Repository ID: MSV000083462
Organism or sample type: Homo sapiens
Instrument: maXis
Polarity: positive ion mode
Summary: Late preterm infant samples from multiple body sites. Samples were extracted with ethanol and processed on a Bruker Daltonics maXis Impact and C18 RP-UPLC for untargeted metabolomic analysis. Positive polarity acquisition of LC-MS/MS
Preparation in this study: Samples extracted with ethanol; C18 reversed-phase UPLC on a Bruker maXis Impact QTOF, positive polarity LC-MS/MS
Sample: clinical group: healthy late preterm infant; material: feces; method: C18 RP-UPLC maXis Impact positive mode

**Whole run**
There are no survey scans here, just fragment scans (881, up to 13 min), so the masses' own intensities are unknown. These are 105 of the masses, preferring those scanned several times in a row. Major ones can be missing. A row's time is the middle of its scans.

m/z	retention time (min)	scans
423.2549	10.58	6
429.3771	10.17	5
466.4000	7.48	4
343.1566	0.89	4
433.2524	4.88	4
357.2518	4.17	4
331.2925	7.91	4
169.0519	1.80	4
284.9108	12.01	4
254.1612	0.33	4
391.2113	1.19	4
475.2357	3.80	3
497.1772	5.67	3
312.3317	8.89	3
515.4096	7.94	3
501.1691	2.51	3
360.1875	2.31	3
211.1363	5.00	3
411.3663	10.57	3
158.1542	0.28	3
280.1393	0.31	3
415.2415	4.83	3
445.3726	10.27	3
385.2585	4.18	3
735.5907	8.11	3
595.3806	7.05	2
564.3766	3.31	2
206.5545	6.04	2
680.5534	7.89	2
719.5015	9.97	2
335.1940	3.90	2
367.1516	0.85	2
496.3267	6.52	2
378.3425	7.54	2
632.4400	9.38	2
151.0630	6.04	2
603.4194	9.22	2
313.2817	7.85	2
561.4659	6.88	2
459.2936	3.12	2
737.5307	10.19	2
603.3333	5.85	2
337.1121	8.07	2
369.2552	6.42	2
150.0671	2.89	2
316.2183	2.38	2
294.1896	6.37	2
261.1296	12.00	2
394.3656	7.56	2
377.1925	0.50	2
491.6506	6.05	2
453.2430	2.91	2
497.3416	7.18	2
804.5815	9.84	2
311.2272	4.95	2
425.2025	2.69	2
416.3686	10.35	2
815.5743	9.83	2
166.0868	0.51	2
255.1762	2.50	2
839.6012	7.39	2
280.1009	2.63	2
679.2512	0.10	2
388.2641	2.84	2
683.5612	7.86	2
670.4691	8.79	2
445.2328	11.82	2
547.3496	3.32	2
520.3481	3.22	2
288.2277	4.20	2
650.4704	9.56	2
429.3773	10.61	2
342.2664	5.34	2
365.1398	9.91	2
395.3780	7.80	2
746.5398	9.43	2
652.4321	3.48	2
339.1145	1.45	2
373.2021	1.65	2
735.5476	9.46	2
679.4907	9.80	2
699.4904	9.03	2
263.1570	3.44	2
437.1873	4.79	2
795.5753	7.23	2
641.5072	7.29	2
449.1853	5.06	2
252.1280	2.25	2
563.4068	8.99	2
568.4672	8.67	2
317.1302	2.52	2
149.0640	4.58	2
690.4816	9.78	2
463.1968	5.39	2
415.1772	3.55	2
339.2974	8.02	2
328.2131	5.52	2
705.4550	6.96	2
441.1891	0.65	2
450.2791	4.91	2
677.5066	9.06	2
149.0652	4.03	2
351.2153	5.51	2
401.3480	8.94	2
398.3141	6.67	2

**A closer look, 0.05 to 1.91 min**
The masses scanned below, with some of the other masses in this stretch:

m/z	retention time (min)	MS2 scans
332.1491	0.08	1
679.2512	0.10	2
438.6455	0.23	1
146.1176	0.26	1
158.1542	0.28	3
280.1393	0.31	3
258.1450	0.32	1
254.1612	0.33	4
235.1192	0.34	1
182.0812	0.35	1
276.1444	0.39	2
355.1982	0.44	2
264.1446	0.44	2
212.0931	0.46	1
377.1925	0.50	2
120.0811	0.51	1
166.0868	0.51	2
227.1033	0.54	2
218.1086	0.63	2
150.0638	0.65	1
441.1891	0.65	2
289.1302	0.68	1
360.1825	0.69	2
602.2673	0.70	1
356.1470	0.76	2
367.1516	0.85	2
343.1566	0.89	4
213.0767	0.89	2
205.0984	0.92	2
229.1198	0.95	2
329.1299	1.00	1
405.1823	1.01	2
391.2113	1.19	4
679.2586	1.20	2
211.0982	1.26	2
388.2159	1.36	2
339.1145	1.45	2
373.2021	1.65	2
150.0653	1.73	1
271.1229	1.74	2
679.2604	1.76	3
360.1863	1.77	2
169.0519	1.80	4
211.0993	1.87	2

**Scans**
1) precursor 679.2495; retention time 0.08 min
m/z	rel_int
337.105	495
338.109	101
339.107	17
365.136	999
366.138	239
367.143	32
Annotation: Tentative formulas, best first: C29H43O18+ 0.11.

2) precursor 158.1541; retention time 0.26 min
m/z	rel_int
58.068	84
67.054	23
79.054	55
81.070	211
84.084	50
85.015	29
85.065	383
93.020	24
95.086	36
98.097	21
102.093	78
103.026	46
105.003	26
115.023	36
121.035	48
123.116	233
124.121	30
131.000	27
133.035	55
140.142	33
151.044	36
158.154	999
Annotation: Neutral losses: H2O + NH3 to 123.116, C4H8 to 102.093. Tentative formulas, best first: C9H20NO+ 0.87. If right, neutral C9H19NO, [M+H]+. If C9H20NO+: assigned product ions: 123.116 C9H15+, 102.093 C5H12NO+, 98.097 C6H12N+, 95.086 C7H11+, 85.065 C5H9O+, 81.070 C6H9+, 79.054 C6H7+, 67.054 C5H7+.

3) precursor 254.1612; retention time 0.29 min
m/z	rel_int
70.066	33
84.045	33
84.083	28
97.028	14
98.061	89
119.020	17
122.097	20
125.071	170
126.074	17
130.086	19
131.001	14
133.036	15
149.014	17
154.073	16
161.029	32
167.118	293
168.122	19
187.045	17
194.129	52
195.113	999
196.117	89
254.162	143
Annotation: Tentatively Verpacamide A, NC(N)=NCCCC1NC(=O)C2CCCN2C1=O or a related isomer (C11H19N5O2, [M+H]+). Likely class: Carboxylic acids and derivatives.
Peak assignments:
  98.061 = C5H8NO+ loss of C6H12N4O
  125.071 = C6H9N2O+ loss of C5H11N3O
  167.118 = C9H15N2O+ loss of C2H5N3O
  194.129 = C10H16N3O+ loss of CH4N2O
  195.113 = C10H15N2O2+ loss of CH5N3
  254.162 = C11H20N5O2+ precursor

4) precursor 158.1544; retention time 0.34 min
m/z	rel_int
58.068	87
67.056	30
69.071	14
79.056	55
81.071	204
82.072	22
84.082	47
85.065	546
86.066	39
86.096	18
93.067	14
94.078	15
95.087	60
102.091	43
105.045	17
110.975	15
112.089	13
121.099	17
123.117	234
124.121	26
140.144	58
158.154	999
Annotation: Tentatively 2,2,6,6-Tetramethyl-4-piperidinol, CC1(C)CC(O)CC(C)(C)N1 (C9H19NO, [M+H]+).
Peak assignments:
  67.056 = C5H7+
  79.056 = C6H7+
  81.071 = C6H9+
  84.082 = C5H10N+ loss of C4H10O
  85.065 = C5H9O+ loss of C4H11N
  95.087 = C7H11+
  102.091 = C5H12NO+ loss of C4H8
  123.117 = C9H15+ loss of H2O + NH3
  140.144 = C9H18N+ loss of H2O
  158.154 = C9H20NO+ precursor
Possible structures for C9H19NO [M+H]+ (probability):
  2,2,6,6-Tetramethyl-4-piperidinol, CC1(C)CC(O)CC(C)(C)N1 (0.54)
  6-ethyl-2,2-dimethylpiperidin-4-ol, CCC1CC(O)CC(C)(C)N1 (0.06)
  5-amino-1,3,3-trimethylcyclohexan-1-ol, CC1(C)CC(N)CC(C)(O)C1 (0.03)
  not listed (0.37)

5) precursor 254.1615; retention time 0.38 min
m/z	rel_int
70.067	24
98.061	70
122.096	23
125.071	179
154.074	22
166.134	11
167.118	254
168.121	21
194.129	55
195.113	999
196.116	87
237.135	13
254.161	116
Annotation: Tentatively Verpacamide A, NC(N)=NCCCC1NC(=O)C2CCCN2C1=O or a related isomer (C11H19N5O2, [M+H]+). Likely class: Carboxylic acids and derivatives.
Peak assignments:
  98.061 = C5H8NO+ loss of C6H12N4O
  125.071 = C6H9N2O+ loss of C5H11N3O
  167.118 = C9H15N2O+ loss of C2H5N3O
  194.129 = C10H16N3O+ loss of CH4N2O
  195.113 = C10H15N2O2+ loss of CH5N3
  254.161 = C11H20N5O2+ precursor

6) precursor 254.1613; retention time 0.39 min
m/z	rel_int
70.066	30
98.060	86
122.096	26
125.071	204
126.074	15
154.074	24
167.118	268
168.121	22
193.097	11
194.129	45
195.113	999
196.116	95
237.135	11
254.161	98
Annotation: Tentatively Verpacamide A, NC(N)=NCCCC1NC(=O)C2CCCN2C1=O or a related isomer (C11H19N5O2, [M+H]+).
Peak assignments:
  98.060 = C5H8NO+ loss of C6H12N4O
  125.071 = C6H9N2O+ loss of C5H11N3O
  167.118 = C9H15N2O+ loss of C2H5N3O
  194.129 = C10H16N3O+ loss of CH4N2O
  195.113 = C10H15N2O2+ loss of CH5N3
  254.161 = C11H20N5O2+ precursor

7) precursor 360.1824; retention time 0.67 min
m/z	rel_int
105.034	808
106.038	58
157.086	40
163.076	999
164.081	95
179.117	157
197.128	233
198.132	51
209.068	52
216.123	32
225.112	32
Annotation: Tentatively Di(propylene glycol) dibenzoate, CC(COCC(C)OC(=O)c1ccccc1)OC(=O)c1ccccc1 (C20H22O5, [M+NH4]+).
Peak assignments:
  105.034 = C7H5O+
  157.086 = C8H13O3+
  163.076 = C10H11O2+ loss of C10H15NO3
Possible structures for C20H22O5 [M+NH4]+ (probability):
  Di(propylene glycol) dibenzoate, CC(COCC(C)OC(=O)c1ccccc1)OC(=O)c1ccccc1 (0.61)
  2-(2-benzoyloxypropoxy)propyl benzoate, CC(COC(=O)c1ccccc1)OCC(C)OC(=O)c1ccccc1 (0.14)
  2-(1-benzoyloxypropan-2-yloxy)propyl benzoate, CC(COC(=O)c1ccccc1)OC(C)COC(=O)c1ccccc1 (0.06)
  3-(3-benzoyloxypropoxy)propyl benzoate, O=C(OCCCOCCCOC(=O)c1ccccc1)c1ccccc1 (0.04)
  not listed (0.15)

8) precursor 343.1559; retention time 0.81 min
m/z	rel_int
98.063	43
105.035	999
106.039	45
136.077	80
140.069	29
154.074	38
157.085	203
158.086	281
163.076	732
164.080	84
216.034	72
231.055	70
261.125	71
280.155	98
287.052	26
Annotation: Tentatively Di(propylene glycol) dibenzoate, CC(COCC(C)OC(=O)c1ccccc1)OC(=O)c1ccccc1 or a related isomer (C20H22O5, [M+H]+). A better scan would help confirm this.
Peak assignments:
  105.035 = C7H5O+
  157.085 = C8H13O3+ loss of C12H10O2
  163.076 = C10H11O2+ loss of C10H12O3
  261.125 = C19H17O+
Possible structures for C20H22O5 [M+H]+ (probability):
  Di(propylene glycol) dibenzoate, CC(COCC(C)OC(=O)c1ccccc1)OC(=O)c1ccccc1 (0.35)
  2-(2-benzoyloxypropoxy)propyl benzoate, CC(COC(=O)c1ccccc1)OCC(C)OC(=O)c1ccccc1 (0.20)
  3-(3-benzoyloxypropoxy)propyl benzoate, O=C(OCCCOCCCOC(=O)c1ccccc1)c1ccccc1 (0.11)
  3-(2-benzoyloxypropoxy)propyl benzoate, CC(COCCCOC(=O)c1ccccc1)OC(=O)c1ccccc1 (0.04)
  not listed (0.30)

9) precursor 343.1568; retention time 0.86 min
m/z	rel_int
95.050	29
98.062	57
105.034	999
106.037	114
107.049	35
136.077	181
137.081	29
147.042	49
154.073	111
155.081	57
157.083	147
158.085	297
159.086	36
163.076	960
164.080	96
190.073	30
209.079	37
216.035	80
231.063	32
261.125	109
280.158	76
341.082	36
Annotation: Tentatively Di(propylene glycol) dibenzoate, CC(COCC(C)OC(=O)c1ccccc1)OC(=O)c1ccccc1 or a related isomer (C20H22O5, [M+H]+). A better scan would help confirm this.
Peak assignments:
  105.034 = C7H5O+
  163.076 = C10H11O2+ loss of C10H12O3
  261.125 = C19H17O+
Possible structures for C20H22O5 [M+H]+ (probability):
  Di(propylene glycol) dibenzoate, CC(COCC(C)OC(=O)c1ccccc1)OC(=O)c1ccccc1 (0.28)
  2-(2-benzoyloxypropoxy)propyl benzoate, CC(COC(=O)c1ccccc1)OCC(C)OC(=O)c1ccccc1 (0.17)
  3-(3-benzoyloxypropoxy)propyl benzoate, O=C(OCCCOCCCOC(=O)c1ccccc1)c1ccccc1 (0.09)
  not listed (0.46)

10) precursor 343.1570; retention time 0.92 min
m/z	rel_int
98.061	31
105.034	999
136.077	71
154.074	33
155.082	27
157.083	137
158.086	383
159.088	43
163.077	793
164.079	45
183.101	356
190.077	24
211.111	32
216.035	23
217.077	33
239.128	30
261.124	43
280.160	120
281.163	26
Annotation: Tentatively Di(propylene glycol) dibenzoate, CC(COCC(C)OC(=O)c1ccccc1)OC(=O)c1ccccc1 (C20H22O5, [M+H]+).
Peak assignments:
  105.034 = C7H5O+
  163.077 = C10H11O2+ loss of C10H12O3
  183.101 = C10H15O3+ loss of C10H8O2
Possible structures for C20H22O5 [M+H]+ (probability):
  Di(propylene glycol) dibenzoate, CC(COCC(C)OC(=O)c1ccccc1)OC(=O)c1ccccc1 (0.55)
  2-(2-benzoyloxypropoxy)propyl benzoate, CC(COC(=O)c1ccccc1)OCC(C)OC(=O)c1ccccc1 (0.20)
  3-(3-benzoyloxypropoxy)propyl benzoate, O=C(OCCCOCCCOC(=O)c1ccccc1)c1ccccc1 (0.06)
  2-(1-benzoyloxypropan-2-yloxy)propyl benzoate, CC(COC(=O)c1ccccc1)OC(C)COC(=O)c1ccccc1 (0.06)
  not listed (0.13)

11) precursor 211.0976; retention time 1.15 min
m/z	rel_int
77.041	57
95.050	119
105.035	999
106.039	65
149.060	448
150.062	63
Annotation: [M+H]+ of C11H14O4, probably 2-(2-Hydroxyethoxy)ethyl benzoate, O=C(OCCOCCO)c1ccccc1. Likely class: Benzene and substituted derivatives.
Peak assignments:
  95.050 = C6H7O+ loss of C5H8O3
  105.035 = C7H5O+ benzoyl
  149.060 = C9H9O2+ (*CCOC(=O)c1ccccc1)
Possible structures for C11H14O4 [M+H]+ (probability):
  2-(2-Hydroxyethoxy)ethyl benzoate, O=C(OCCOCCO)c1ccccc1 (0.75)
  not listed (0.25)

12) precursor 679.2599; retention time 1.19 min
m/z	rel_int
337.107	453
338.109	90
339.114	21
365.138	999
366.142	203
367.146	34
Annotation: Tentative formulas, best first: C33H43O15+ 0.41.

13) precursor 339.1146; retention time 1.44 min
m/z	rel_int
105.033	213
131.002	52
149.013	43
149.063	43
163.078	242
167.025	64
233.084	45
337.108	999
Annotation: Tentatively Diethylene glycol dibenzoate, O=C(OCCOCCOC(=O)c1ccccc1)c1ccccc1 (C18H18O5, [M+Na]+). What was isolated is the M+2 isotope of that ion.

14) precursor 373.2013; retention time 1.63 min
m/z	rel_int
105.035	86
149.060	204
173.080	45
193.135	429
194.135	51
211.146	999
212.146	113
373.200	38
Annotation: Best ion formula, uncertain: C17H29N2O7+.
Peak assignments:
  105.035 = C7H5O+
  149.060 = C9H9O2+
  173.080 = C8H13O4+
  193.135 = C11H17N2O+ loss of C6H12O6
  211.146 = C11H19N2O2+ loss of C6H10O5
  212.146 = C15H18N+
  373.200 = C17H29N2O7+ precursor

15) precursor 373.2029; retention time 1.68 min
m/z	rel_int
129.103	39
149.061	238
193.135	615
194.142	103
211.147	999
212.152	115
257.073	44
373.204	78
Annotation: Best ion formula, uncertain: C17H29N2O7+.
Peak assignments:
  149.061 = C9H9O2+
  193.135 = C11H17N2O+ loss of C6H12O6

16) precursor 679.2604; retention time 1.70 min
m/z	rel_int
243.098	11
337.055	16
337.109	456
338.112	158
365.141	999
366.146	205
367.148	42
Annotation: Tentative formulas, best first: C33H43O15+ 0.46.

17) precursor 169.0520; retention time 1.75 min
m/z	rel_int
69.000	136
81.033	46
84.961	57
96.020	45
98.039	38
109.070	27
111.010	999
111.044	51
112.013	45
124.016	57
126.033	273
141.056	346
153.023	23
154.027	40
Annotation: Tentatively 2,6-Dimethoxyquinone, COC1=CC(=O)C=C(OC)C1=O (C8H8O4, [M+H]+). Likely class: Organooxygen compounds.
Peak assignments:
  81.033 = C5H5O+ loss of C3H4O3
  111.010 = C5H3O3+ loss of C3H6O
  111.044 = C6H7O2+ loss of C2H2O2
  141.056 = C7H9O3+ loss of CO
Possible structures for C8H8O4 [M+H]+ (probability):
  2,6-Dimethoxyquinone, COC1=CC(=O)C=C(OC)C1=O (0.60)
  2,5-Dimethoxy-1,4-benzoquinone, COC1=CC(=O)C(OC)=CC1=O (0.14)
  4,5-dimethoxycyclohexa-3,5-diene-1,2-dione, COC1=CC(=O)C(=O)C=C1OC (0.05)
  3,5-dimethoxycyclohexa-3,5-diene-1,2-dione, COC1=CC(=O)C(=O)C(OC)=C1 (0.04)
  not listed (0.17)

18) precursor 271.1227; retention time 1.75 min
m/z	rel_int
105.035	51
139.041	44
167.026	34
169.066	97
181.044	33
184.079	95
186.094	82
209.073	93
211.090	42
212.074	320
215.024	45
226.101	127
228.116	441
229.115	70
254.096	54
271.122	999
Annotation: Best ion formula, uncertain: C14H15N4O2+. A better scan would help confirm this.

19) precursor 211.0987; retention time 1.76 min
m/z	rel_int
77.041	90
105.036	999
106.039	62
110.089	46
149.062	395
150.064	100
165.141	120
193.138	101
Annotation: Best ion formula, uncertain: C11H15O4+. A better scan would help confirm this. Much of the strong signal is not assigned to this ion.

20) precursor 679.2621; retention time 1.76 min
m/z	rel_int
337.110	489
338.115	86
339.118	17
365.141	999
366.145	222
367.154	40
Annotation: Tentative formulas, best first: C33H43O15+ 0.38.

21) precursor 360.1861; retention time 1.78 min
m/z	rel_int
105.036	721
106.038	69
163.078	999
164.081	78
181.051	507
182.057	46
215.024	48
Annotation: Composition C20H26NO5+; not identified further.
Peak assignments:
  105.036 = C7H5O+
  181.051 = C9H9O4+ loss of C11H17NO

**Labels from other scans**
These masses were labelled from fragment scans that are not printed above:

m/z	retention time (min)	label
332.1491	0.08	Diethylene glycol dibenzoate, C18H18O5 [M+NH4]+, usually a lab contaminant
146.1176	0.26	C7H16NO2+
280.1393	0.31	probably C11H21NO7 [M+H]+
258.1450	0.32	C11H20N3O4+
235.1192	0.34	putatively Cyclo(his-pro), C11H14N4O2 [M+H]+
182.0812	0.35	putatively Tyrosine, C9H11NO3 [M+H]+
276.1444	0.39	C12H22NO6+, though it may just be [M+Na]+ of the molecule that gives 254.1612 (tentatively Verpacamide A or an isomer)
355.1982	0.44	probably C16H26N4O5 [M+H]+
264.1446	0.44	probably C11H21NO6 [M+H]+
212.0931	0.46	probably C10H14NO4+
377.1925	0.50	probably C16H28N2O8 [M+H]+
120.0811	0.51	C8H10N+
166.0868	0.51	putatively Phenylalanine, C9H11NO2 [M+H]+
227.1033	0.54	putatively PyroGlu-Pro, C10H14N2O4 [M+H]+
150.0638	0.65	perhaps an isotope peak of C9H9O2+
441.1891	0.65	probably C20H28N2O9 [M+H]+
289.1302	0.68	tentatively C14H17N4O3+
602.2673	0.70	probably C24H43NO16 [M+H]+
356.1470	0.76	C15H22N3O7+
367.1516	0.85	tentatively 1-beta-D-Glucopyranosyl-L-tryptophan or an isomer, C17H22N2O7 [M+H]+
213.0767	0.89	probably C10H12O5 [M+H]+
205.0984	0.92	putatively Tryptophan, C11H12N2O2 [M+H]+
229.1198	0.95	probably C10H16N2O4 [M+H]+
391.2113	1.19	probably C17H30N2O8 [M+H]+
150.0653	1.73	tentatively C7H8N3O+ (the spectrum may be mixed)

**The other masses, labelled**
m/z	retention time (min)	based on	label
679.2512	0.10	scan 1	not assigned
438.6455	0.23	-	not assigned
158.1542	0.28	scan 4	tentatively 2,2,6,6-Tetramethyl-4-piperidinol, C9H19NO [M+H]+, usually a lab contaminant
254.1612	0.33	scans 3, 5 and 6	tentatively Verpacamide A or an isomer, C11H19N5O2 [M+H]+
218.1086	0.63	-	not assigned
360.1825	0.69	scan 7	tentatively Di(propylene glycol) dibenzoate, C20H22O5 [M+NH4]+, usually a lab contaminant
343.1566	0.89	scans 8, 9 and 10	tentatively Di(propylene glycol) dibenzoate or an isomer, C20H22O5 [M+H]+, usually a lab contaminant
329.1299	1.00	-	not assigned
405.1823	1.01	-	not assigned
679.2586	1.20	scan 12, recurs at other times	not assigned (perhaps background, or a peak's tail)
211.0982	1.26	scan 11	likely 2-(2-Hydroxyethoxy)ethyl benzoate, C11H14O4 [M+H]+, usually a lab contaminant
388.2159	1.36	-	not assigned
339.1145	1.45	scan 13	perhaps an isotope peak of C18H18NaO5+
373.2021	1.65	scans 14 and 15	tentatively C17H29N2O7+
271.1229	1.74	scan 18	tentatively C14H15N4O2+
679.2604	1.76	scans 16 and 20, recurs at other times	not assigned (perhaps background, or a peak's tail)
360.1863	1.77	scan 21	C20H26NO5+
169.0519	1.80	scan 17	tentatively 2,6-Dimethoxyquinone, C8H8O4 [M+H]+
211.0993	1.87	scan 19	tentatively C11H15O4+ (the spectrum may be mixed)